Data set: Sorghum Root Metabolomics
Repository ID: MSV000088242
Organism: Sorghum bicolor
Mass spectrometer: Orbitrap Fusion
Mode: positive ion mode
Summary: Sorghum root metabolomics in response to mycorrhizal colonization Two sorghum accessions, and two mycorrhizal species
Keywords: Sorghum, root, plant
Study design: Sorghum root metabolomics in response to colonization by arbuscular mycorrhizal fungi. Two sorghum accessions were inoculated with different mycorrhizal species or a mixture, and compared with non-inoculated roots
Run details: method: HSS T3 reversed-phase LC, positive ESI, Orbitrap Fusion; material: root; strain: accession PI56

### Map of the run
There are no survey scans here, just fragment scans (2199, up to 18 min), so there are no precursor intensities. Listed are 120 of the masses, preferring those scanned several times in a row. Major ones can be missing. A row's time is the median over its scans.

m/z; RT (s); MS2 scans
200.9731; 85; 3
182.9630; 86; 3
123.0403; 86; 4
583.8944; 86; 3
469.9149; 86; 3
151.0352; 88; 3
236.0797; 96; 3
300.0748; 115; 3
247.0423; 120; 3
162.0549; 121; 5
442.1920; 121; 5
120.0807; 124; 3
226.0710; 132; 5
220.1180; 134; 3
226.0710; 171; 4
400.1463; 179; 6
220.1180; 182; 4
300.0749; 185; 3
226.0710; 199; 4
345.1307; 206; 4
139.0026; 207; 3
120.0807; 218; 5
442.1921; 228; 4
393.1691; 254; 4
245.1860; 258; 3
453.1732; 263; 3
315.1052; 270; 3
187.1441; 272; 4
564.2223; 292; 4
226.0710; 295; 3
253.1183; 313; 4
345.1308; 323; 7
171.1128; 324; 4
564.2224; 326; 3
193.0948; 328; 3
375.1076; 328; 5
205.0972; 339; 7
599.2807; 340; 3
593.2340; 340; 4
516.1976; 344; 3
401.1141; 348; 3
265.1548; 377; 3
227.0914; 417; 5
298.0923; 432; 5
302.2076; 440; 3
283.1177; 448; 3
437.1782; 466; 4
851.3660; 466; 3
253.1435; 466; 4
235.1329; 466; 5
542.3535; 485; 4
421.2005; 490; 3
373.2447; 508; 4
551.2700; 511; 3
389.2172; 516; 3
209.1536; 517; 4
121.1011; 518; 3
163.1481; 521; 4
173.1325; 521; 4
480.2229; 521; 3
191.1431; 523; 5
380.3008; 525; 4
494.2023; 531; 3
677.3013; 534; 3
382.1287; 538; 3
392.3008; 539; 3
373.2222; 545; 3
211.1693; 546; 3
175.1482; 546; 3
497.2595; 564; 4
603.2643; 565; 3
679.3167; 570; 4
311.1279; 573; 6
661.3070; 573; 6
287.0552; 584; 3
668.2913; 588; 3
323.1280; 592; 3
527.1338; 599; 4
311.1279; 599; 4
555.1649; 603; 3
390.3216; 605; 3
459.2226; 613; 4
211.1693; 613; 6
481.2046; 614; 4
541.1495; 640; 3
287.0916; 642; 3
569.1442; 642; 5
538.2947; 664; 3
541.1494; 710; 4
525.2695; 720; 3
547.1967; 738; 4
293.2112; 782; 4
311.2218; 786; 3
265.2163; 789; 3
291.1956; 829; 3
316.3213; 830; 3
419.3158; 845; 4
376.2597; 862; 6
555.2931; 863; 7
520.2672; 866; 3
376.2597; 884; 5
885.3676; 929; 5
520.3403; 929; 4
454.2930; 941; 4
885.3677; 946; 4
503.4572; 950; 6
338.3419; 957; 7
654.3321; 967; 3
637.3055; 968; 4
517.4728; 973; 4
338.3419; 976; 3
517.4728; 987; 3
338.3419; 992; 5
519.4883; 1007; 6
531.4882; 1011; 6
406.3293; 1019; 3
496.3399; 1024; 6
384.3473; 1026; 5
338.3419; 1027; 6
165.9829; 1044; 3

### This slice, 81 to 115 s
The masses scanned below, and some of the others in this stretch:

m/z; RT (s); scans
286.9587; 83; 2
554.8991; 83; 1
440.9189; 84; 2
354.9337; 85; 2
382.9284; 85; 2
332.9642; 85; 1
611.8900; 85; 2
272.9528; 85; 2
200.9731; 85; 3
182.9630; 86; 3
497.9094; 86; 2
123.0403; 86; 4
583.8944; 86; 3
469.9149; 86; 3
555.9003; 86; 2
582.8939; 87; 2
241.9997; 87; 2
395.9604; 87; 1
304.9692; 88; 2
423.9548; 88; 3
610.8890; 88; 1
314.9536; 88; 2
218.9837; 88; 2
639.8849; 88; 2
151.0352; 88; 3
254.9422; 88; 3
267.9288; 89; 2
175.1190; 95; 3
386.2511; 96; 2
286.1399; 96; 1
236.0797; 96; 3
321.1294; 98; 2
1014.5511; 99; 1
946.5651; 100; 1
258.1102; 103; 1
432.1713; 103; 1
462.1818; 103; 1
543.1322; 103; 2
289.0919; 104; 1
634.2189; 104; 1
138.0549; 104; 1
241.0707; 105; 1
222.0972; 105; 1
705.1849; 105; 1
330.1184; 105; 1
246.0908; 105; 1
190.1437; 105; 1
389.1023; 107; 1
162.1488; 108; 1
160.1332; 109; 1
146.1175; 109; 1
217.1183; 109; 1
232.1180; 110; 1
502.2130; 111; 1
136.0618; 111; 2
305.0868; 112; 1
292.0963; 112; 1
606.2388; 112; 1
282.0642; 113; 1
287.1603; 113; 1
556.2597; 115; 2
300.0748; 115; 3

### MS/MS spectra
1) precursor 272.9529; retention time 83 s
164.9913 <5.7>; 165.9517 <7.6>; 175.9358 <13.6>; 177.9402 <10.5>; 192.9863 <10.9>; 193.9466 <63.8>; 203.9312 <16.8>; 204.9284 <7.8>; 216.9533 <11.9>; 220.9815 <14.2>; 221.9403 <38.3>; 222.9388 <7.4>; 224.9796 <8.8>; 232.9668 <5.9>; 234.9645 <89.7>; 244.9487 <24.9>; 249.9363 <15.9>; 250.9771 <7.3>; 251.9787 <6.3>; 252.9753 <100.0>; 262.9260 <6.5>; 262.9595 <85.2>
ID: Reads as inorganic or metal-containing ion. (p = 0.80)

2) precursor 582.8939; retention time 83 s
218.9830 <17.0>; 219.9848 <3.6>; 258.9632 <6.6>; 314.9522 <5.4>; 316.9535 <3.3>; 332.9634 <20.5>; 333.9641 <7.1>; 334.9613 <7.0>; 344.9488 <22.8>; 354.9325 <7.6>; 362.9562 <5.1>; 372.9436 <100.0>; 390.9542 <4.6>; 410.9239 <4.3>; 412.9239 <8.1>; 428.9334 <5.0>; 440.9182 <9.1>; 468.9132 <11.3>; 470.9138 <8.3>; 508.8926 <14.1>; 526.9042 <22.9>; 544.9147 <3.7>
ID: Reads as inorganic or metal-containing ion. (p = 0.80)

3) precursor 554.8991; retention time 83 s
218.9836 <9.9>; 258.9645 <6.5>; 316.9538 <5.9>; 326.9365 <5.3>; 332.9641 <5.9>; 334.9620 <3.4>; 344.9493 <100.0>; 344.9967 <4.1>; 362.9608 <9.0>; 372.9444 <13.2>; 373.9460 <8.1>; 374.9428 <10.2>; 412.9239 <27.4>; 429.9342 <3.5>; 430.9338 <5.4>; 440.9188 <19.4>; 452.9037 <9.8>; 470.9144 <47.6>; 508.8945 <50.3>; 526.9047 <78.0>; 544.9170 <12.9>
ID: Reads as inorganic or metal-containing ion. (p = 0.80)

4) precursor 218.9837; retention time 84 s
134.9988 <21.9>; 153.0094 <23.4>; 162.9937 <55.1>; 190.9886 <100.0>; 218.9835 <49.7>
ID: Reads as calcium adduct ion (CaC8H5NO4+). (p = 0.87)

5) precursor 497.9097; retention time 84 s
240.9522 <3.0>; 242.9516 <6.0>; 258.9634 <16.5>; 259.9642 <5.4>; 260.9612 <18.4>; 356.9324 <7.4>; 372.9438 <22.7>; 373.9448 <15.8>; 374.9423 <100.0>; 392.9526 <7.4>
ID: Reads as inorganic or metal-containing ion. (p = 0.80)

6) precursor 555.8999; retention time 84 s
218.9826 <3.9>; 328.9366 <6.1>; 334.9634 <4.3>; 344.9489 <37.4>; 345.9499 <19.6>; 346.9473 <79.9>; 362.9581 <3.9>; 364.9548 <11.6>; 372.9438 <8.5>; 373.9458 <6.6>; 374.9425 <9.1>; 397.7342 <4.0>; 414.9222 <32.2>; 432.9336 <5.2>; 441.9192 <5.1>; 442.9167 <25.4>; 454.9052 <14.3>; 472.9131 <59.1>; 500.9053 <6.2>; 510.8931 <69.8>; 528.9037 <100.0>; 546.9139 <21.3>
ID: Reads as inorganic or metal-containing ion. (p = 0.80)

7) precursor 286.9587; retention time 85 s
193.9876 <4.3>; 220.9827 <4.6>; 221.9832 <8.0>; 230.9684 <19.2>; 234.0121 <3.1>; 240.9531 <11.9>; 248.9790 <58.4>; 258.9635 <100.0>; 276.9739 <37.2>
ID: Reads as inorganic or metal-containing ion. (p = 0.80)

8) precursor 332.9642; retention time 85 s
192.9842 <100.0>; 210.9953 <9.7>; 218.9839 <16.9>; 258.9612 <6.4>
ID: Reads as inorganic or metal-containing ion. This scan alone may not settle the call. (p = 0.78)

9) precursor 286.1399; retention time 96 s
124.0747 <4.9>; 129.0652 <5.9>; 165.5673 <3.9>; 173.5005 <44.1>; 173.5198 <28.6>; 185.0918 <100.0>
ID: Ion formula C12H20N3O5+; adduct and structure open. (p = 0.99). Class: Carboxylic acids and derivatives.
Fragment ions:
  124.0747 C7H10NO+
  129.0652 C5H9N2O2+
  185.0918 C8H13N2O3+

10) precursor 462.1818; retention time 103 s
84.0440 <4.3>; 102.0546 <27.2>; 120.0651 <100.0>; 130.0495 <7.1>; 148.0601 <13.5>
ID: Level 4: C16H32NO14+.

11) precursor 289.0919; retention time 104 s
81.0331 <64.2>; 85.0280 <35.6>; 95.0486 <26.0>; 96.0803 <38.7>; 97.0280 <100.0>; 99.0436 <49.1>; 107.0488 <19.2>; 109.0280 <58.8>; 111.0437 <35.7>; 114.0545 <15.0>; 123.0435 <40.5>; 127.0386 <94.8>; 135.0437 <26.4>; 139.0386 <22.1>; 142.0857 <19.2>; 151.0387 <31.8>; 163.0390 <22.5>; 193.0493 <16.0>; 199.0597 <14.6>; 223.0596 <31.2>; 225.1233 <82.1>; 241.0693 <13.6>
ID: Ion formula C12H17O8+; adduct and structure open. (p = 0.99).
Fragment ions:
  81.0331 C5H5O+
  85.0280 C4H5O2+
  95.0486 C6H7O+
  97.0280 C5H5O2+
  99.0436 C5H7O2+
  107.0488 C7H7O+
  109.0280 C6H5O2+
  111.0437 C6H7O2+
  123.0435 C7H7O2+
  127.0386 C6H7O3+
  135.0437 C8H7O2+
  139.0386 C7H7O3+
  151.0387 C8H7O3+
  163.0390 C9H7O3+
  193.0493 C10H9O4+
  199.0597 C9H11O5+ loss of C3H6O3
  223.0596 C11H11O5+
  241.0693 C11H13O6+ loss of CH4O2

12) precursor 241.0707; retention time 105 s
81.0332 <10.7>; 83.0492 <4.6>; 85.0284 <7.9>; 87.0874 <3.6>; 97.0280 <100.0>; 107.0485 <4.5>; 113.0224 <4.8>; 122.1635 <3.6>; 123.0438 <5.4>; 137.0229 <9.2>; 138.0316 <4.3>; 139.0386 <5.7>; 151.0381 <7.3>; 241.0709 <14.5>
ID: Ion formula C11H13O6+; adduct and structure open. (p = 0.99).
Fragment ions:
  81.0332 C5H5O+
  83.0492 C5H7O+
  85.0284 C4H5O2+
  97.0280 C5H5O2+
  107.0485 C7H7O+
  113.0224 C5H5O3+
  123.0438 C7H7O2+
  137.0229 C7H5O3+
  139.0386 C7H7O3+
  151.0381 C8H7O3+ loss of C3H6O3
  241.0709 C11H13O6+ (precursor)

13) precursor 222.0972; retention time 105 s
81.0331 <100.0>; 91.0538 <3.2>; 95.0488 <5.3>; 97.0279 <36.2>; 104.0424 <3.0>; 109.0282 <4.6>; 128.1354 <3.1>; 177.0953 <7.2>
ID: Ion formula C8H16NO6+; adduct and structure open. (p = 0.99).
Fragment ions:
  81.0331 C5H5O+
  95.0488 C6H7O+
  97.0279 C5H5O2+
  109.0282 C6H5O2+
Possible structures (probability):
  CC(=O)OC1C2OCC(O2)C(O)C1O as [M+NH4]+, p=17%
  CC(=O)OC1C(O)C2COC(O2)C1O as [M+NH4]+, p=15%
  N-Acetyl-glucopyranosylamine, CC(=O)NC1OC(CO)C(O)C(O)C1O as [M+H]+, p=5%
  4,6,10,12-tetraoxatricyclo[7.3.0.03,7]dodecane-2,8-diol, OC1C2OCOC2C(O)C2OCOC12 as [M+NH4]+, p=4%
  other, p=59%

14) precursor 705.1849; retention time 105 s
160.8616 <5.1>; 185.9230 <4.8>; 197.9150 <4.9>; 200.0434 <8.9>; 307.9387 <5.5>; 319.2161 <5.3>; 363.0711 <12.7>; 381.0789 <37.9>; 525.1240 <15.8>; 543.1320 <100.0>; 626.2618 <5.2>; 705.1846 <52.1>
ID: Ion C27H38NaO20+, likely [M+Na]+ of C27H38O20; structure open. (p = 0.95).
Fragment ions:
  381.0789 C15H18NaO10+
  543.1320 C23H27O15+
  705.1846 C27H38NaO20+ (precursor)

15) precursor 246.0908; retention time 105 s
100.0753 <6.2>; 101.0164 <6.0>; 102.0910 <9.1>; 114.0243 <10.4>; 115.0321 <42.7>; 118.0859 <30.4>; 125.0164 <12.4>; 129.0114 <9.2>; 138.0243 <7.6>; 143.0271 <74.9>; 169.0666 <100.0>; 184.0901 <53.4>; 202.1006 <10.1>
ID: Ion formula C9H16N3O3S+; adduct and structure open. (p = 0.96). Class: Carboxylic acids and derivatives.
Fragment ions:
  100.0753 C5H10NO+
  101.0164 C3H5N2S+
  102.0910 C5H12NO+
  115.0321 C4H7N2S+
  118.0859 C5H12NO2+
  125.0164 C5H5N2S+
  129.0114 C4H5N2OS+
  143.0271 C5H7N2OS+
  169.0666 C7H11N3S+•
  184.0901 C8H14N3S+ loss of CH2O3
  202.1006 C8H16N3OS+ loss of CO2

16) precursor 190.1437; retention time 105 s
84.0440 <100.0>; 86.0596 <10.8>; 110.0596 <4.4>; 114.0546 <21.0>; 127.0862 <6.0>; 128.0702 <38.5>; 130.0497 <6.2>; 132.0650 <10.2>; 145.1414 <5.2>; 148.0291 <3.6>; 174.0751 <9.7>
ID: Ion formula C9H20NO3+; adduct and structure open. (p = 0.94). Class: Carboxylic acids and derivatives.
Fragment ions:
  84.0440 C4H6NO+
  86.0596 C4H8NO+
  110.0596 C6H8NO+
  128.0702 C6H10NO2+
  132.0650 C5H10NO3+ loss of C4H10
Possible structures for C9H19NO3 [M+H]+ (probability):
  CCCC(C)NC(C(=O)O)C(C)O, p=28%
  other, p=72%

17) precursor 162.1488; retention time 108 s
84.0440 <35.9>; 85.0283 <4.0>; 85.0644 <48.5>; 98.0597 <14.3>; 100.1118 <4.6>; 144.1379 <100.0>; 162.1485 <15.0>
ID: Ion formula probably C8H20NO2+. (p = 0.73).
Fragment ions:
  85.0644 C5H9O+
  100.1118 C6H14N+ loss of C2H6O2
  144.1379 C8H18NO+ loss of H2O
  162.1485 C8H20NO2+ (precursor)
Possible structures (probability):
  2,4-dihydroxypentyl(trimethyl)azanium, CC(O)CC(O)C[N+](C)(C)C as [M]+, p=6%
  octanoate, CCCCCCCC(=O)O as [M+NH4]+, p=4%
  other, p=90%

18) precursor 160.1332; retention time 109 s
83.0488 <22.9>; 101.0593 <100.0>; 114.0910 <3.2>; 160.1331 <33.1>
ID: Ion formula C8H18NO2+; adduct and structure open. (p = 1.00).
Fragment ions:
  83.0488 C5H7O+
  101.0593 C5H9O2+ loss of C3H9N
  160.1331 C8H18NO2+ (precursor)
Possible structures for C8H18NO2 [M]+ (probability):
  (2-hydroxy-4-oxopentyl)-trimethylazanium, CC(=O)CC(O)C[N+](C)(C)C, p=46%
  other, p=54%

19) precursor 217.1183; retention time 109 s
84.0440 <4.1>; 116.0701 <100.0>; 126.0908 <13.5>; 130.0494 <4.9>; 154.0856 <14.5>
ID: Ion formula C9H17N2O4+; adduct and structure open. (p = 1.00). Class: Carboxylic acids and derivatives.
Fragment ions:
  84.0440 C4H6NO+
  116.0701 C5H10NO2+
  126.0908 C7H12NO+ loss of C2H5NO3
  130.0494 C5H8NO3+ loss of C4H9NO
  154.0856 C8H12NO2+ loss of CH5NO2

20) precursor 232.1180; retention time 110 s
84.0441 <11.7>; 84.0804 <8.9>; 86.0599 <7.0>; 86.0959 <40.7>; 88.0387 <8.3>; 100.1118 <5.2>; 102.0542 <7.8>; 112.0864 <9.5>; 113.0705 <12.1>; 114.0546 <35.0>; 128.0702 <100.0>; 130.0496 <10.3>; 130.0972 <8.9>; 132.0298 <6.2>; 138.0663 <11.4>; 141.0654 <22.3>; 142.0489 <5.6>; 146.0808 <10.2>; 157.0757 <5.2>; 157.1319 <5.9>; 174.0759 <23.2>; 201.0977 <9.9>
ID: Ion formula C10H18NO5+; adduct and structure open. (p = 0.99). Class: Carboxylic acids and derivatives.
Fragment ions:
  84.0441 C4H6NO+
  84.0804 C5H10N+
  86.0599 C4H8NO+
  86.0959 C5H12N+
  88.0387 C3H6NO2+
  100.1118 C6H14N+
  102.0542 C4H8NO2+
  114.0546 C5H8NO2+
  128.0702 C6H10NO2+
  130.0496 C5H8NO3+
  138.0663 C8H10O2+•
  142.0489 C6H8NO3+ loss of C4H10O2
  146.0808 C6H12NO3+ loss of C4H6O2
  174.0759 C7H12NO4+ loss of C3H6O
Possible structures for C10H17NO5 [M+H]+ (probability):
  CC(=O)CC(C)NC(CCC(=O)O)C(=O)O (in silico), p=14%
  aminoadipic-acid-C4:0, CCCC(=O)NC(CCCC(=O)O)C(=O)O, p=4%
  other, p=82%

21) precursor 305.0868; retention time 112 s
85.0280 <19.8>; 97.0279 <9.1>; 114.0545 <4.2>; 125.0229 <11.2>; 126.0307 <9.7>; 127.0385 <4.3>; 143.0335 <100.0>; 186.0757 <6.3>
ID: Ion C12H17O9+, likely [M+H]+ of C12H16O9; structure open. (p = 0.97).
Fragment ions:
  85.0280 C4H5O2+
  97.0279 C5H5O2+
  125.0229 C6H5O3+
  127.0385 C6H7O3+
  143.0335 C6H7O4+
Possible structures for C12H16O9 [M+H]+ (probability):
  O=c1cc(COC2OC(CO)C(O)C(O)C2O)occ1O, p=45%
  O=c1cc(CO)occ1OC1OC(CO)C(O)C(O)C1O, p=4%
  other, p=51%

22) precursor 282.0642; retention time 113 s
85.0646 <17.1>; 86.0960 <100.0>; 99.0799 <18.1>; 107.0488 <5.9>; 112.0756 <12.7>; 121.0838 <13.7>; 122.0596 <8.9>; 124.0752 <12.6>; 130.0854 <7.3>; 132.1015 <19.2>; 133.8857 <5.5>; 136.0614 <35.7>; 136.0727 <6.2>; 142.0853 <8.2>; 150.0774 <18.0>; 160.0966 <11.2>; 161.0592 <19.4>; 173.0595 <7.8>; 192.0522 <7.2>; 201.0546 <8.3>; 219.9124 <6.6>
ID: Ion formula C9H16NO7S+; adduct and structure open. This ion alone may not settle the call. (p = 0.96).
Fragment ions:
  85.0646 C5H9O+
  86.0960 C5H12N+
  99.0799 C6H11O+
  107.0488 C7H7O+
  112.0756 C6H10NO+
  122.0596 C7H8NO+
  124.0752 C7H10NO+
  130.0854 C6H12NO2+
  132.1015 C6H14NO2+
  142.0853 C7H12NO2+
  160.0966 C7H14NO3+

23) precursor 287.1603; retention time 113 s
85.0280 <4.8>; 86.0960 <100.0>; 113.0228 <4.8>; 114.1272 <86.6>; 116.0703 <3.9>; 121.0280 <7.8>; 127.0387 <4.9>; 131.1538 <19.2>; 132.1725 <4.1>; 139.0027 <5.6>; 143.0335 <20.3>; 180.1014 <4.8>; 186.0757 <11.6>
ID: Ion formula probably C13H23N2O5+. The call may need more than this one scan. (p = 0.76).
Fragment ions:
  85.0280 C4H5O2+
  86.0960 C5H12N+
  113.0228 C5H5O3+
  114.1272 C7H16N+
  121.0280 C7H5O2+
  127.0387 C6H7O3+
  131.1538 C7H19N2+
  143.0335 C6H7O4+
  180.1014 C10H14NO2+
  186.0757 C8H12NO4+

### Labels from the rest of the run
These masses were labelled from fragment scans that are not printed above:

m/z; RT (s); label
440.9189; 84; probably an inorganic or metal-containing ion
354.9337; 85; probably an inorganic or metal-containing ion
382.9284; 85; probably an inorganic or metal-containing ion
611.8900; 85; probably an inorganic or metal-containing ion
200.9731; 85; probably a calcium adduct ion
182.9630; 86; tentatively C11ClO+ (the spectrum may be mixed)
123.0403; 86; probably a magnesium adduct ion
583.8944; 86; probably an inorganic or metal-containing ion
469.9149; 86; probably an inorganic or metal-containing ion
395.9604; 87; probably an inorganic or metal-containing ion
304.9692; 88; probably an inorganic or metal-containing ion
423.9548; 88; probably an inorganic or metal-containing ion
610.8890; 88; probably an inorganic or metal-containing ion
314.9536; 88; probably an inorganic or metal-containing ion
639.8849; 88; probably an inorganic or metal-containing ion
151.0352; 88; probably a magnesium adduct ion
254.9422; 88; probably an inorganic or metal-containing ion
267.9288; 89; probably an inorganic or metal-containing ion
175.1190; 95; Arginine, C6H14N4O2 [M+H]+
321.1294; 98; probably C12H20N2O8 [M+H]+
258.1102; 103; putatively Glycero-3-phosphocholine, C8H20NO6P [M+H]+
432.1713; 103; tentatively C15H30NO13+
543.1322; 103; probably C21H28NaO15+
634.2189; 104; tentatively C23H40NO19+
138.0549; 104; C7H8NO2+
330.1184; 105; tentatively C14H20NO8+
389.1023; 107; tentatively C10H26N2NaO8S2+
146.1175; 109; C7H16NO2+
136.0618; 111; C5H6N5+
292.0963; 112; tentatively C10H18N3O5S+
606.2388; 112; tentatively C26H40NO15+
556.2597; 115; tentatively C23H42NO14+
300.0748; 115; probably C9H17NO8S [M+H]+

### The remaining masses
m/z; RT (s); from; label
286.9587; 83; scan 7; probably an inorganic or metal-containing ion
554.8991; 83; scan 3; probably an inorganic or metal-containing ion
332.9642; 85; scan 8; probably an inorganic or metal-containing ion
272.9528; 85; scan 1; probably an inorganic or metal-containing ion
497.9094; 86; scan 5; probably an inorganic or metal-containing ion
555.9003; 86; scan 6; probably an inorganic or metal-containing ion
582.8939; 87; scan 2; probably an inorganic or metal-containing ion
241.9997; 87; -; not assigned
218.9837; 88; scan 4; probably a calcium adduct ion
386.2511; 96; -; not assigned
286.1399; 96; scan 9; C12H20N3O5+
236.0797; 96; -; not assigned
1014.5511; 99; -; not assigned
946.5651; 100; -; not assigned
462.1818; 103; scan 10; C16H32NO14+
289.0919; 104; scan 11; C12H17O8+
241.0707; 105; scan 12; C11H13O6+
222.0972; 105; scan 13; C8H16NO6+
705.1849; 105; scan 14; probably C27H38O20 [M+Na]+
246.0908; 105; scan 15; C9H16N3O3S+
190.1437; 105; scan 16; C9H20NO3+
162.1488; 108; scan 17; tentatively C8H20NO2+
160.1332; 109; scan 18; C8H18NO2+
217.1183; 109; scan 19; C9H17N2O4+
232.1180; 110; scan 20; C10H18NO5+
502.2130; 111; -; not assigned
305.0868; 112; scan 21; probably C12H16O9 [M+H]+
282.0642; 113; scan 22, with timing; probably [M+H-H2O]+ of the molecule that gives 300.0748 (C9H17NO8S)
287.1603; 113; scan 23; tentatively C13H23N2O5+

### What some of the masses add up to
- At 115 s, 2 masses probably come from one molecule, C9H17NO8S: 300.0748 [M+H]+ and 282.0642 [M+H-H2O]+.